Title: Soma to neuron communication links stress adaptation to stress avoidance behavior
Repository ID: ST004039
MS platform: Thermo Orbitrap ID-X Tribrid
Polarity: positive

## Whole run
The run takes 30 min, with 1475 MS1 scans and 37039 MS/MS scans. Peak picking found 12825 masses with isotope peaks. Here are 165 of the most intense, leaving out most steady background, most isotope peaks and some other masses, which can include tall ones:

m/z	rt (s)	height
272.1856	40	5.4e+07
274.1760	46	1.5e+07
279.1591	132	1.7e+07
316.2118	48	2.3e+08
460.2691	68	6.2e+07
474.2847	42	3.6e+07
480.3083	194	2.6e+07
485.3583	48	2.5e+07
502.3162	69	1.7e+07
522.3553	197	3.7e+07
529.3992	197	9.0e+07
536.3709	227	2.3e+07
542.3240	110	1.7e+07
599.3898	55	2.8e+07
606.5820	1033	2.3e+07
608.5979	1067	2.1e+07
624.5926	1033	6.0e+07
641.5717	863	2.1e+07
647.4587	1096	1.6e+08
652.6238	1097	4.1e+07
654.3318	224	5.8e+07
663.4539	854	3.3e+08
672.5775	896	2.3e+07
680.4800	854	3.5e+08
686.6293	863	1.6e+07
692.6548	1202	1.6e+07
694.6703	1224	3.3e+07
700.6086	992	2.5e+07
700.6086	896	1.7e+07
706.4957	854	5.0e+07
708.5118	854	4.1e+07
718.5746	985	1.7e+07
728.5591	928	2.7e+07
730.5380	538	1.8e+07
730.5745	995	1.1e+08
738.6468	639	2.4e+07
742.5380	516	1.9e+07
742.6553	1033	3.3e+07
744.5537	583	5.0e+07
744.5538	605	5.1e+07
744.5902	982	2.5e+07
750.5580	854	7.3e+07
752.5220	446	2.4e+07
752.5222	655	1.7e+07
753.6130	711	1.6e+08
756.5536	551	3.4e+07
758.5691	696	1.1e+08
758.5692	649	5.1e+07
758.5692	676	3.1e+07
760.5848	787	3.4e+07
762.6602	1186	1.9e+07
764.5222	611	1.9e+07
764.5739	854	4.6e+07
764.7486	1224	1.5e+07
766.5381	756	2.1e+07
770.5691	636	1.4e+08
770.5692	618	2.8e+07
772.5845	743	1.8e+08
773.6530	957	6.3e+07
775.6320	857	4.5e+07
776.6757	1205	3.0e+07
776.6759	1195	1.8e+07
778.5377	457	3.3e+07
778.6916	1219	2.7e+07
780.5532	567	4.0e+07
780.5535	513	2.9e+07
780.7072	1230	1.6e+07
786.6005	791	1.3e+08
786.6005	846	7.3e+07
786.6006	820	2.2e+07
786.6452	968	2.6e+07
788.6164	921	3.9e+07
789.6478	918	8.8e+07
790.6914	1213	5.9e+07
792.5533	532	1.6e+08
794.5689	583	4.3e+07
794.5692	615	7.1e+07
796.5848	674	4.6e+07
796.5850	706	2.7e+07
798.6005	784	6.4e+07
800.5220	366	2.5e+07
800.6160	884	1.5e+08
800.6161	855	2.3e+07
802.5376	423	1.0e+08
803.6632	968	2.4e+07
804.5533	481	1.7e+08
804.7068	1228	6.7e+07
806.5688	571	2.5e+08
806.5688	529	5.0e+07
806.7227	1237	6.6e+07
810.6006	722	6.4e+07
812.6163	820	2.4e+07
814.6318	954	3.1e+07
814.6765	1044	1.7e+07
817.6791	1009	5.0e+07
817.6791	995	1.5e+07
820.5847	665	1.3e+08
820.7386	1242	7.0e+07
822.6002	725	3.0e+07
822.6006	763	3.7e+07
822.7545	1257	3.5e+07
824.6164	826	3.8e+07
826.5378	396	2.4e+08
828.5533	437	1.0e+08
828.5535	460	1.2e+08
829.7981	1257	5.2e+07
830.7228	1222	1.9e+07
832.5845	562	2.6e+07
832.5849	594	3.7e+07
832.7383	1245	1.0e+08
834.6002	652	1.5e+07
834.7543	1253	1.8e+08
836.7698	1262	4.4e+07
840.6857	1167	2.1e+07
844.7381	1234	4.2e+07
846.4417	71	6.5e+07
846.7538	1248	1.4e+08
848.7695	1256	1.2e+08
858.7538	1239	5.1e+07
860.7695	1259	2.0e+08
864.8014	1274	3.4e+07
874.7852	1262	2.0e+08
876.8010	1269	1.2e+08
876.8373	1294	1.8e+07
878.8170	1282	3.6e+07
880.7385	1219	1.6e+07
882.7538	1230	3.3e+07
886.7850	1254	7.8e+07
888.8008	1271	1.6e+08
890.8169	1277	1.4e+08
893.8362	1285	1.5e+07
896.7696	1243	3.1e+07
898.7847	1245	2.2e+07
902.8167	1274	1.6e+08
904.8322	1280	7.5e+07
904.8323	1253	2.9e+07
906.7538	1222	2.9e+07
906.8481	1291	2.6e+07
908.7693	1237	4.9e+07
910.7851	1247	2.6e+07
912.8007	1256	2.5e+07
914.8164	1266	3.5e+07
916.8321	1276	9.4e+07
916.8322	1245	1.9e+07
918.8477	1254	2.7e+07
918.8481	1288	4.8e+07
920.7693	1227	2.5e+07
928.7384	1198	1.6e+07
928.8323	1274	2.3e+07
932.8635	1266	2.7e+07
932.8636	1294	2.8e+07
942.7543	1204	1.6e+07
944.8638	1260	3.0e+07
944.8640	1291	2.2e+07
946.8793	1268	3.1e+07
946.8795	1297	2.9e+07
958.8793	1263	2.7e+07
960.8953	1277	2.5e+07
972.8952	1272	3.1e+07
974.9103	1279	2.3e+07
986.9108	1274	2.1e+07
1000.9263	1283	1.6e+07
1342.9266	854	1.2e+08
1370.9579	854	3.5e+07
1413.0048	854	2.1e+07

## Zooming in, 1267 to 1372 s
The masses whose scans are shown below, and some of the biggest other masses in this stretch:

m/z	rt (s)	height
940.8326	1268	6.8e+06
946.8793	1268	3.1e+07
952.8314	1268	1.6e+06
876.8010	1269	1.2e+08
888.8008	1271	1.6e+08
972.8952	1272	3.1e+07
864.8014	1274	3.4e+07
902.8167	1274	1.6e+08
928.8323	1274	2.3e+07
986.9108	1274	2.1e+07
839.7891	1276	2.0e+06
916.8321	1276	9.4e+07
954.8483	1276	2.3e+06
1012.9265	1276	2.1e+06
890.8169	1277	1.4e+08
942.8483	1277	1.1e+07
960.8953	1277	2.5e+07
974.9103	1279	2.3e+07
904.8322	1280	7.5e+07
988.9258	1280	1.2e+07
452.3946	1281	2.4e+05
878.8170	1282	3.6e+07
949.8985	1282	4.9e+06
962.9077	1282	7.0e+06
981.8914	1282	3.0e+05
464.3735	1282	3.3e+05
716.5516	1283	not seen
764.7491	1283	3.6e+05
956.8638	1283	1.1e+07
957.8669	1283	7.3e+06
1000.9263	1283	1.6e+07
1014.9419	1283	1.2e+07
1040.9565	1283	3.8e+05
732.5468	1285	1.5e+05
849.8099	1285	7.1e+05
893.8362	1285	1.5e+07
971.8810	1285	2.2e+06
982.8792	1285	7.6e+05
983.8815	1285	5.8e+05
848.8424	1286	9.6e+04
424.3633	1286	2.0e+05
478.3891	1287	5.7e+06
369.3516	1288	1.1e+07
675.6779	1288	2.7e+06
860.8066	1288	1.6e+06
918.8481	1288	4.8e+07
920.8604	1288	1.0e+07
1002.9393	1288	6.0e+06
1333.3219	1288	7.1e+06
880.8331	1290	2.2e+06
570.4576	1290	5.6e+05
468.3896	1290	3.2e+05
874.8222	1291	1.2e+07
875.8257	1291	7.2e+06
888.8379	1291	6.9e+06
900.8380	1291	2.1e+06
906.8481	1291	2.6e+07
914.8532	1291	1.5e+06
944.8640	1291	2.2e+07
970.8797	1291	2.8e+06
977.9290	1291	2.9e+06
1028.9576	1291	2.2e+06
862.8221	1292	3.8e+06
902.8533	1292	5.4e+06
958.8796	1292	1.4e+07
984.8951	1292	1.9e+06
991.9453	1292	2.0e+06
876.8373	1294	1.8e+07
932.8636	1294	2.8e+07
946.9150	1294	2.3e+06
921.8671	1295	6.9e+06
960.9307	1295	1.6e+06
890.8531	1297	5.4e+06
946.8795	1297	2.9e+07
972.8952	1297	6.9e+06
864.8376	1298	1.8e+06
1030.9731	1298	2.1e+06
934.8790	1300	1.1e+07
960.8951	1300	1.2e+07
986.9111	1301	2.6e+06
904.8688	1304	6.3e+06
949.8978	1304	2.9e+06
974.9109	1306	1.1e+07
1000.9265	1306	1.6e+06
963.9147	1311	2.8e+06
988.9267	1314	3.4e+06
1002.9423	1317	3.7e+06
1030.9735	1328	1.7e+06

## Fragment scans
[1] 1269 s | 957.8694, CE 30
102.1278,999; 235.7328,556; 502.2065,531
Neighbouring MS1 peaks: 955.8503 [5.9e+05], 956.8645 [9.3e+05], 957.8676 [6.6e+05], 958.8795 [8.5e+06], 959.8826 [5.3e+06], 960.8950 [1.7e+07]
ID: Tentative composition C61H114NO6+. What was isolated is the M+1 isotope of that ion.

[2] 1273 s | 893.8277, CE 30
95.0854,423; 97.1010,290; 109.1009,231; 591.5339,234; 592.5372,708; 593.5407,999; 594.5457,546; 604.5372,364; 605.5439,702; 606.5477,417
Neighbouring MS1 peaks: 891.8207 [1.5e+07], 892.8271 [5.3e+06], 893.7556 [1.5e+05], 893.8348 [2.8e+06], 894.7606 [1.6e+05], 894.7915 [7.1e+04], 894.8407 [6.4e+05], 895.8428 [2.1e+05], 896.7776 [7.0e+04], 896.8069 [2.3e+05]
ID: The ion is C55H109N2O6+. Another ion of the same compound would help confirm this. Confidence 0.98.
Fragment ions: 95.0854: C7H11+; 97.1010: C7H13+; 109.1009: C8H13+; 591.5339: C38H71O4+; 594.5457: C37H72NO4+; 605.5439: C34H73N2O6+

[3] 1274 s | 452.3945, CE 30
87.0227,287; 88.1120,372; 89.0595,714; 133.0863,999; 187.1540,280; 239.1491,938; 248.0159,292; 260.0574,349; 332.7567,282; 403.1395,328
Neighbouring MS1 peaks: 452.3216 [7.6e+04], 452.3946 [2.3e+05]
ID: Tentative composition C24H54NO6+. Confidence 0.80.
Fragment ions: 239.1491: C10H23O6+

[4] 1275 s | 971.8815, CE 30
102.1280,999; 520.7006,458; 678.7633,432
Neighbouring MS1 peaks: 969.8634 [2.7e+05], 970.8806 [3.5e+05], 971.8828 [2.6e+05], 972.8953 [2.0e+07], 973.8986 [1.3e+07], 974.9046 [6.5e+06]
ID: The ion is C62H116NO6+. Confidence 0.93. Likely class: Glycerolipids. What was isolated is the M+1 isotope of that ion.

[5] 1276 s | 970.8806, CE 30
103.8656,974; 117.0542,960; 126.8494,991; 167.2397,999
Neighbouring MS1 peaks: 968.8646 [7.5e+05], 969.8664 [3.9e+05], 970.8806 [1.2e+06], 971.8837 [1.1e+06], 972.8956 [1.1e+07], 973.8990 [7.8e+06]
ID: Tentative composition C62H116NO6+. This scan alone may not settle the call. Some main peaks are unassigned, so the spectrum may be mixed.

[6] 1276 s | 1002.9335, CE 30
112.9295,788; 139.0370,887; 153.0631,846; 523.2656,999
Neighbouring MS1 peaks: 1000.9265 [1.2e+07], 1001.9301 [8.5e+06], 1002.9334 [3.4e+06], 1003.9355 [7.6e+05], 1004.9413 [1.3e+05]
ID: Tentative composition C64H122NO6+. What was isolated is the M+2 isotope of that ion.

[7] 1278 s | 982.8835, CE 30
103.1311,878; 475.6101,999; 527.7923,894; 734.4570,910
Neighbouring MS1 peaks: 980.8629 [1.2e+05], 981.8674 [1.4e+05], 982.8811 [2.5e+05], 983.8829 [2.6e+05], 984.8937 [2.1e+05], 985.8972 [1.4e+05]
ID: Tentative composition C63H116NO6+. This scan alone may not settle the call. Some main peaks are unassigned, so the spectrum may be mixed.

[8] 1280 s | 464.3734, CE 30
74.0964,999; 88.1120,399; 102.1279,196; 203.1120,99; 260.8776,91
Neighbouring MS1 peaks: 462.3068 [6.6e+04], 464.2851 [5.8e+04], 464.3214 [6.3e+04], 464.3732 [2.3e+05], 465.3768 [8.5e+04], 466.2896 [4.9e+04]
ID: The ion is C28H50NO4+. Confidence 0.98.
Fragment ions: 74.0964: C4H12N+; 88.1120: C5H14N+; 102.1279: C6H16N+

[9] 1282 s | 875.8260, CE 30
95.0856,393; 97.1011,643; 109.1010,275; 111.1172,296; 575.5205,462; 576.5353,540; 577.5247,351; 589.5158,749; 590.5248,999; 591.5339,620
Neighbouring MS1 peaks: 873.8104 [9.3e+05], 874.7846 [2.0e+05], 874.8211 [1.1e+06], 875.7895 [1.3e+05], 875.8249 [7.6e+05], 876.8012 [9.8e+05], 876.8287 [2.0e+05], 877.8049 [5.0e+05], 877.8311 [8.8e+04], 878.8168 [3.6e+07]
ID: Tentative composition C56H108NO5+. What was isolated is the M+1 isotope of that ion. Confidence 0.80.

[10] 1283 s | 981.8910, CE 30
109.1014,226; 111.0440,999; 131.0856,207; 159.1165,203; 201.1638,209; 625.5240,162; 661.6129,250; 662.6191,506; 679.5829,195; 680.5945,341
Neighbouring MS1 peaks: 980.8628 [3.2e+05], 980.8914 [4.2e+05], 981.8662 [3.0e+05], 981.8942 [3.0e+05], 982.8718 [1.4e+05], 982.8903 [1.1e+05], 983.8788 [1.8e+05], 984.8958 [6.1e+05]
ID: [M+NH4]+ of C60H114O8; a weak lead is CCCCCCCCCCCCCCCCCC(=O)OCC(O)C1OCC(OC(=O)CCCCCCCCCCCCCCCCC)C1OC(=O)CCCCCCCCCCCCCCCCC or something close to it. What was isolated is the M+1 isotope of that ion. Confidence 0.52. The spectrum may be mixed.

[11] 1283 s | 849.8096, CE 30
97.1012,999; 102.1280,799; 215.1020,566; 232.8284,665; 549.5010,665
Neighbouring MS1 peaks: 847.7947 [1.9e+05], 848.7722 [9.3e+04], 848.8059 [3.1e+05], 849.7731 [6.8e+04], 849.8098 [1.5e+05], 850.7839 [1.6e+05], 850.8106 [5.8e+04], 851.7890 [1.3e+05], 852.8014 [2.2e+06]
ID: Tentative composition C54H106NO5+. What was isolated is the M+1 isotope of that ion.

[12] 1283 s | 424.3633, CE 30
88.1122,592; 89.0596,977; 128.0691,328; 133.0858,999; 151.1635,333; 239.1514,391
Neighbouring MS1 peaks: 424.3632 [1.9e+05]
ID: The ion is C22H50NO6+. Confidence 0.98. Likely class: Organooxygen compounds.

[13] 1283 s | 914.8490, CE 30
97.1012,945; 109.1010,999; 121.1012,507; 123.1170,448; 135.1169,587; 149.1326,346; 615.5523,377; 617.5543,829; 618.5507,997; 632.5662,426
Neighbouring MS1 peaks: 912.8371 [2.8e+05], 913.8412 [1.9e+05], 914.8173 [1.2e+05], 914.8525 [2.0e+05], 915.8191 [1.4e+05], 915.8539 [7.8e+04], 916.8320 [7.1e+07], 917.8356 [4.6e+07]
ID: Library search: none. No formula scored well. By mass alone: 149.1326 C11H17+, 135.1169 C10H15+, 123.1170 C9H15+, 121.1012 C9H13+, 109.1010 C8H13+, 97.1012 C7H13+.

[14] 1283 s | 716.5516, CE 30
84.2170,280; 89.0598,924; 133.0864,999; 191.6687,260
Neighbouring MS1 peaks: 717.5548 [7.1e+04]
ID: Tentative composition C36H78NO12+. Confidence 0.59.
Fragment ions: 89.0598: C4H9O2+; 133.0864: C6H13O3+

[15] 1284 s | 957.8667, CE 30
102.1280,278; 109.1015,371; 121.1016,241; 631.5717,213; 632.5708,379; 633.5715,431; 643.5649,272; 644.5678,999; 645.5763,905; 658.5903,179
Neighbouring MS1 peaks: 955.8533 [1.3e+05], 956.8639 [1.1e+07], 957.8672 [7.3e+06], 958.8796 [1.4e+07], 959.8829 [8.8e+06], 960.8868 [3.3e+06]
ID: The ion is C61H114NO6+. What was isolated is the M+1 isotope of that ion.

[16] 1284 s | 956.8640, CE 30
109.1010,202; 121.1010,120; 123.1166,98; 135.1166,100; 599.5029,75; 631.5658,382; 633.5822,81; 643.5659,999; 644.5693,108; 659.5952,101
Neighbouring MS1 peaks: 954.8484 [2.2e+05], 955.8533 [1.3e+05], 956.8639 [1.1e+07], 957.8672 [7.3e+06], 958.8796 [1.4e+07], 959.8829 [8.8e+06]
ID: triacylglycerol; TG 58:4; C61H110O6; [M+NH4]+.
Fragment ions: 109.1010: C8H13+; 121.1010: C9H13+; 123.1166: C9H15+; 135.1166: C10H15+; 599.5029: C39H67O4+; 631.5658: C41H75O4+; 633.5822: C41H77O4+; 643.5659: C42H75O4+; 659.5952: C43H79O4+

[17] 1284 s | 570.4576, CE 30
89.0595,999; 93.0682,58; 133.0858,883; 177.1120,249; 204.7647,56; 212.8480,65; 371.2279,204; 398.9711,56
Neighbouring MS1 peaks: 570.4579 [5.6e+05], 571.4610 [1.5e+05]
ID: Likely formula C29H60O9 ([M+NH4]+, ion C29H64NO9+). Confidence 0.95.
Structure candidates for C29H60O9 [M+NH4]+, most likely first: CCCCCCCCCCCC(C)OCCOCCOCCOCCOCCOCCOCCOCCO (26%); CCCCCCCCCCCCCOCCOCCOCCOCCOCCOCCOCCOCCO (14%); CCCCCCCCCCC(CC)OCCOCCOCCOCCOCCOCCOCCOCCO (in silico) (4%); CCCCCCC(CCCCCC)OCCOCCOCCOCCOCCOCCOCCOCCO (in silico) (3%); none of these (53%)
Fragment ions: 89.0595: C4H9O2+; 133.0858: C6H13O3+; 177.1120: C8H17O4+; 371.2279: C16H35O9+

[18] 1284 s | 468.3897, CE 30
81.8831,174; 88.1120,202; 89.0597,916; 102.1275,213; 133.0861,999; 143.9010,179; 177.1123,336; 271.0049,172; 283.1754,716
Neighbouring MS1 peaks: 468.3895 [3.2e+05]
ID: The ion is C24H54NO7+. Confidence 0.93.
Fragment ions: 283.1754: C12H27O7+

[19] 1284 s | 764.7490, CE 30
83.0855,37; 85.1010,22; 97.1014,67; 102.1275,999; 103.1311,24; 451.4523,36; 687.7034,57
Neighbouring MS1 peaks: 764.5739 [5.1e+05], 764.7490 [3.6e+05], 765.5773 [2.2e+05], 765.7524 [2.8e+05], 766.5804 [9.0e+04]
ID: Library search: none. No formula scored well. By mass alone: 102.1275 C6H16N+, 97.1014 C7H13+. The spectrum may be mixed.

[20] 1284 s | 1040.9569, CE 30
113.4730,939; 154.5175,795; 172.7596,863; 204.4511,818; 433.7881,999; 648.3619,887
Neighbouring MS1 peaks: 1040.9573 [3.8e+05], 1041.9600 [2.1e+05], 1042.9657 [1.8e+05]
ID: Tentative composition C67H126NO6+. This scan alone may not settle the call. Some main peaks are unassigned, so the spectrum may be mixed.

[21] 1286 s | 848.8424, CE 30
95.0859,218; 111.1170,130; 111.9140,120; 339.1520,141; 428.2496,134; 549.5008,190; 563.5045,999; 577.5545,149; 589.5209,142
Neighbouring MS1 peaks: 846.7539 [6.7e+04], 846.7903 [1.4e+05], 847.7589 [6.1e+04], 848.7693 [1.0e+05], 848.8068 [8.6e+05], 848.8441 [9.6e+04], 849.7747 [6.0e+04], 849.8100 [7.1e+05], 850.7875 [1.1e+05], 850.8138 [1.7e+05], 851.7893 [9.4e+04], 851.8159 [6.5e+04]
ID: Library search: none. No formula scored well. By mass alone: 111.1170 C8H15+, 95.0859 C7H11+. The spectrum may be mixed.

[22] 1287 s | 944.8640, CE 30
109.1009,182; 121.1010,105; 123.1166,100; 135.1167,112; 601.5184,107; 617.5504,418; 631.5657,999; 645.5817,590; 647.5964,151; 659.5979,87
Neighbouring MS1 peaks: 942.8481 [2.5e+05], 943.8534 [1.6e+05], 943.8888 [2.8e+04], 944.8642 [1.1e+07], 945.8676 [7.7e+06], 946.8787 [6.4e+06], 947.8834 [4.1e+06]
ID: Level 3: TG 57:3 | C60H110O6 | [M+NH4]+. Sum composition; the individual chains are not resolved.
Fragment ions: 109.1009: C8H13+; 121.1010: C9H13+; 123.1166: C9H15+; 135.1167: C10H15+; 601.5184: C39H69O4+; 617.5504: C40H73O4+; 631.5657: C41H75O4+; 645.5817: C42H77O4+; 647.5964: C42H79O4+; 659.5979: C43H79O4+

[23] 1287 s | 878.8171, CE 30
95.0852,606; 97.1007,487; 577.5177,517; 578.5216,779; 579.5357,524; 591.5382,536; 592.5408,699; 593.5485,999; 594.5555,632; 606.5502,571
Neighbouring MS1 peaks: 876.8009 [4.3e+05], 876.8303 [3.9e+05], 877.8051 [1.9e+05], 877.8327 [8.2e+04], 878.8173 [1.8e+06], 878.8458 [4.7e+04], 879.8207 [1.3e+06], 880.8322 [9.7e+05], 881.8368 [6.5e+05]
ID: Lipid: TG 52:1 (C55H104O6, [M+NH4]+). Only the total of carbons and double bonds is known.
Fragment ions: 95.0852: C7H11+; 97.1007: C7H13+; 577.5177: C37H69O4+; 593.5485: C38H73O4+

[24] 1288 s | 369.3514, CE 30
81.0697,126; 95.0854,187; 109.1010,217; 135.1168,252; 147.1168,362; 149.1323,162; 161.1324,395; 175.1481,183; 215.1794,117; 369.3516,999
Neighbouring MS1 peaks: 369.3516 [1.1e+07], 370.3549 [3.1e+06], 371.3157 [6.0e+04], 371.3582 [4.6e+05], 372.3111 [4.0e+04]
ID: The ion is C27H45+. Confidence 1.00.
Fragment ions: 81.0697: C6H9+; 95.0854: C7H11+; 109.1010: C8H13+; 135.1168: C10H15+; 147.1168: C11H15+; 149.1323: C11H17+; 161.1324: C12H17+; 175.1481: C13H19+; 215.1794: C16H23+; 369.3516: precursor

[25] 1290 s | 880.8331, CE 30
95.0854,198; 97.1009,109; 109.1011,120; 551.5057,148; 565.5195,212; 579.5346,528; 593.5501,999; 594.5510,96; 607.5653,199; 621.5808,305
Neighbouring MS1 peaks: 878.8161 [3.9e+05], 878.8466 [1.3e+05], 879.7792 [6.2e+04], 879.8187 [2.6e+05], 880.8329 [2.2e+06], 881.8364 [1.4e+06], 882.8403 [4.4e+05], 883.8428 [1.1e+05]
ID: triacylglycerol; TG 52:0; C55H106O6; [M+NH4]+.
Fragment ions: 95.0854: C7H11+; 97.1009: C7H13+; 109.1011: C8H13+; 565.5195: C36H69O4+; 579.5346: C37H71O4+; 593.5501: C38H73O4+; 607.5653: C39H75O4+; 621.5808: C40H77O4+

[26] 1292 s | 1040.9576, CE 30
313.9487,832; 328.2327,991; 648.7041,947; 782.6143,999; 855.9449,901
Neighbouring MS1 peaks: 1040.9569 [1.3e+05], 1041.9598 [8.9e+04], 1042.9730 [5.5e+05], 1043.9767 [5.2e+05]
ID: Tentative composition C67H126NO6+. This scan alone may not settle the call. Some main peaks are unassigned, so the spectrum may be mixed.

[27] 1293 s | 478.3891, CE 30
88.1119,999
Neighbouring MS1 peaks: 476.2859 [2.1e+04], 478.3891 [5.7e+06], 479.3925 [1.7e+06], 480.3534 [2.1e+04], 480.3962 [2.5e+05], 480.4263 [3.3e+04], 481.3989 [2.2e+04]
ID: The ion is C29H52NO4+. Confidence 0.92. Likely class: Steroids and steroid derivatives.
Fragment ions: 88.1119: C5H14N+

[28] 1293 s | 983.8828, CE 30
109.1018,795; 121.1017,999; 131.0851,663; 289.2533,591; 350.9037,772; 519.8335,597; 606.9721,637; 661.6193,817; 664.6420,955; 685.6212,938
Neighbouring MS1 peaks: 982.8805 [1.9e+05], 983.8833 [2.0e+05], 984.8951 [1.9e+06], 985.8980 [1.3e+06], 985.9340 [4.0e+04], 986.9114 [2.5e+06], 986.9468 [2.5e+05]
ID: Tentative composition C63H116NO6+. What was isolated is the M+1 isotope of that ion.

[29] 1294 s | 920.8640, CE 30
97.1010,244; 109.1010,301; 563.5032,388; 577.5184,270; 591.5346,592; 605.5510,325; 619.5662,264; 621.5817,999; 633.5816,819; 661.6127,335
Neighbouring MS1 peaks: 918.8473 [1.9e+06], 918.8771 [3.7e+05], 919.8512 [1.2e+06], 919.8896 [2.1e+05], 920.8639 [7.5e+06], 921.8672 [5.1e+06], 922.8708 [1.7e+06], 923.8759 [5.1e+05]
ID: [M+NH4]+ of TG 55:1, C58H110O6 (rule-based lipid annotation). Sum composition; the individual chains are not resolved.
Fragment ions: 97.1010: C7H13+; 109.1010: C8H13+; 563.5032: C36H67O4+; 577.5184: C37H69O4+; 591.5346: C38H71O4+; 605.5510: C39H73O4+; 619.5662: C40H75O4+; 621.5817: C40H77O4+; 633.5816: C41H77O4+; 661.6127: C43H81O4+

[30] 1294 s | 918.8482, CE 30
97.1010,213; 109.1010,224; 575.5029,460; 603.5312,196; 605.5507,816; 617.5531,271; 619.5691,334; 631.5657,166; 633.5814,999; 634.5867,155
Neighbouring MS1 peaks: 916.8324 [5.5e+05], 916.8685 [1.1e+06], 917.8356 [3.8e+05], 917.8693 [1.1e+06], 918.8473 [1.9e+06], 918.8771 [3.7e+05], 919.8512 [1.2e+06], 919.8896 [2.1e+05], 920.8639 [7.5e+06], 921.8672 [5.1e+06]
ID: triacylglycerol; TG 55:2; C58H108O6; [M+NH4]+.
Fragment ions: 97.1010: C7H13+; 109.1010: C8H13+; 575.5029: C37H67O4+; 605.5507: C39H73O4+; 631.5657: C41H75O4+; 633.5814: C41H77O4+

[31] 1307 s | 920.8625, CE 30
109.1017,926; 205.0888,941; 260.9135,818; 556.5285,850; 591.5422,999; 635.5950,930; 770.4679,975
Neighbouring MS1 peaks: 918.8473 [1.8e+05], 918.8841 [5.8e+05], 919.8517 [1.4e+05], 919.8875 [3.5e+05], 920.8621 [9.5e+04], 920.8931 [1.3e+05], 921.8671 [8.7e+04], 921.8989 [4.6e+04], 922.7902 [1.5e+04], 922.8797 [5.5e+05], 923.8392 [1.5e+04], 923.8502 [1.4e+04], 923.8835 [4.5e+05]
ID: Tentative composition C58H114NO6+. The spectrum may be mixed.

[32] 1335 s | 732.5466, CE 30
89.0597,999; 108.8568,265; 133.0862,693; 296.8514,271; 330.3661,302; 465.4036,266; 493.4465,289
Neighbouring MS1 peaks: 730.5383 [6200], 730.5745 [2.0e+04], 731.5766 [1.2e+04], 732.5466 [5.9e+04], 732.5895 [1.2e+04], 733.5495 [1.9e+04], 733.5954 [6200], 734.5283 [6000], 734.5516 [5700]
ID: Tentative composition C36H78NO13+. Confidence 0.69.
Structure candidates for C36H74O13 [M+NH4]+, most likely first: CCCCCCCCCCCCOCCOCCOCCOCCOCCOCCOCCOCCOCCOCCOCCOCCO (23%); none of these (77%)
Fragment ions: 89.0597: C4H9O2+; 133.0862: C6H13O3+

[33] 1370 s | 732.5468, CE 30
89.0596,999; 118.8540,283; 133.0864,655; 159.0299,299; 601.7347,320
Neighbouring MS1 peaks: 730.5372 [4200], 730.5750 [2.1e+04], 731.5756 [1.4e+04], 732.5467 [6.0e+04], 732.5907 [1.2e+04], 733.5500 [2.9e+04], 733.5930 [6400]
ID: Likely formula C36H74O13 ([M+NH4]+, ion C36H78NO13+). Confidence 0.72.
Structure candidates for C36H74O13 [M+NH4]+, most likely first: CCCCCCCCCCCCOCCOCCOCCOCCOCCOCCOCCOCCOCCOCCOCCOCCO (26%); none of these (74%)
Fragment ions: 89.0596: C4H9O2+; 133.0864: C6H13O3+

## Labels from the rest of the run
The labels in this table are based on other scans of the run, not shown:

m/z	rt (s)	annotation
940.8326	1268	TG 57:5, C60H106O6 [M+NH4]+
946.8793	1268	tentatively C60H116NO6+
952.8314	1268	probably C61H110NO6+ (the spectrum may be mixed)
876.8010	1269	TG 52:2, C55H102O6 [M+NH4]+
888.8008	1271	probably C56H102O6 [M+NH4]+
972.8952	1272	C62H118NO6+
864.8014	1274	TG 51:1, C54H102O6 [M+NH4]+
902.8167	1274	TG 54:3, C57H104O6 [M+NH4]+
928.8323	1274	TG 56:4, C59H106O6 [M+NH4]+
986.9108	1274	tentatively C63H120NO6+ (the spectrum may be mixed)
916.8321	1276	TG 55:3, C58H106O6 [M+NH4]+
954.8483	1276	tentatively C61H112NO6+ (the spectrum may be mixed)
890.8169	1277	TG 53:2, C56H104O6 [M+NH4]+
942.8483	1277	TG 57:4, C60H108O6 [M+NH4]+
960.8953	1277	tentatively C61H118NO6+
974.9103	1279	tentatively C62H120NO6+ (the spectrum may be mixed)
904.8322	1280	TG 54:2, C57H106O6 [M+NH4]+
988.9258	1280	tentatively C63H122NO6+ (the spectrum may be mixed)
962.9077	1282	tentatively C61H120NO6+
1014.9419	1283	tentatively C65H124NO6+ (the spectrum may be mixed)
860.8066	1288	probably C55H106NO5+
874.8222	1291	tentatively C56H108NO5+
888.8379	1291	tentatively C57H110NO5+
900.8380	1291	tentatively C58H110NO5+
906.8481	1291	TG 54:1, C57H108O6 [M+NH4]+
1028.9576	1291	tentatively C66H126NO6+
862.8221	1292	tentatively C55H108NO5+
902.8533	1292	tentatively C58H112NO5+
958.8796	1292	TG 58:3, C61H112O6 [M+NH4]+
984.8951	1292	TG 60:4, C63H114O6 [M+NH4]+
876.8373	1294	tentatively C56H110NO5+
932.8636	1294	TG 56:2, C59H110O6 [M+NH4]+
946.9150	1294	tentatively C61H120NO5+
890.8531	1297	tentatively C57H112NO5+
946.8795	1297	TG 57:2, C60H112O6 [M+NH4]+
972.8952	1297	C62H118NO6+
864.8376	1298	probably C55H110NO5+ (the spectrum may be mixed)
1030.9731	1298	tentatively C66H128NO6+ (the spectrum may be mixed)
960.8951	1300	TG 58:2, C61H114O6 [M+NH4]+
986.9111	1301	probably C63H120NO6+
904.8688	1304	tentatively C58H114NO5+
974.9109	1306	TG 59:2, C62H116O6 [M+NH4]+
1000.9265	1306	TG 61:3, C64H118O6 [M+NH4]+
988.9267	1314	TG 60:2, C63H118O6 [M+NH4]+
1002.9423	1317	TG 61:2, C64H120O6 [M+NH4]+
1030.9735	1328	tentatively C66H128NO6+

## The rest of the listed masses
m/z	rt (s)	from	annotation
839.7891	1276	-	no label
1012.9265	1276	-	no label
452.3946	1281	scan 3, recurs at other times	tentatively C24H54NO6+ (perhaps background, or a peak's tail)
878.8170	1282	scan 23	TG 52:1, C55H104O6 [M+NH4]+
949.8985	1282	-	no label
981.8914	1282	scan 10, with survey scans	probably an isotope peak of 980.8890
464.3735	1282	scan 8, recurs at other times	C28H50NO4+ (perhaps background, or a peak's tail)
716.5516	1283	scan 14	tentatively C36H78NO12+ (not in the survey scan, so doubtful)
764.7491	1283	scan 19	no label
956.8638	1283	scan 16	TG 58:4, C61H110O6 [M+NH4]+
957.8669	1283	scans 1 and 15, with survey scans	probably an isotope peak of 956.8638
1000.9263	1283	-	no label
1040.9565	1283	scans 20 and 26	tentatively C67H126NO6+ (the spectrum may be mixed)
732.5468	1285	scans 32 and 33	probably C36H74O13 [M+NH4]+
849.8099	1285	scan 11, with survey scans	probably an isotope peak of 848.8066
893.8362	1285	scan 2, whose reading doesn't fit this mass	no label
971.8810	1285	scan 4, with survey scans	probably an isotope peak of 970.8797
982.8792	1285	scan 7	tentatively C63H116NO6+ (the spectrum may be mixed)
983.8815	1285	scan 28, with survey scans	probably an isotope peak of 982.8792
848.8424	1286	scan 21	no label
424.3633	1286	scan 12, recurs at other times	C22H50NO6+ (perhaps background, or a peak's tail)
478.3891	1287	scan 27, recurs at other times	C29H52NO4+ (perhaps background, or a peak's tail)
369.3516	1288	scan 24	C27H45+
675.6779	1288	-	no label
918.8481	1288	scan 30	TG 55:2, C58H108O6 [M+NH4]+
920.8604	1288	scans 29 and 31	TG 55:1, C58H110O6 [M+NH4]+
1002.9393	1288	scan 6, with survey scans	probably an isotope peak of 1000.9263
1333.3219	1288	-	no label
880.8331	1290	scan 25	TG 52:0, C55H106O6 [M+NH4]+
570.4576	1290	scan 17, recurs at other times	probably C29H60O9 [M+NH4]+ (perhaps background, or a peak's tail)
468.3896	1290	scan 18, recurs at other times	C24H54NO7+ (perhaps background, or a peak's tail)
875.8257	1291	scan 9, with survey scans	probably an isotope peak of 874.8222
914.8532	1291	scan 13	no label
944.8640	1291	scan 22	TG 57:3, C60H110O6 [M+NH4]+
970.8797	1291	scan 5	tentatively C62H116NO6+ (the spectrum may be mixed)
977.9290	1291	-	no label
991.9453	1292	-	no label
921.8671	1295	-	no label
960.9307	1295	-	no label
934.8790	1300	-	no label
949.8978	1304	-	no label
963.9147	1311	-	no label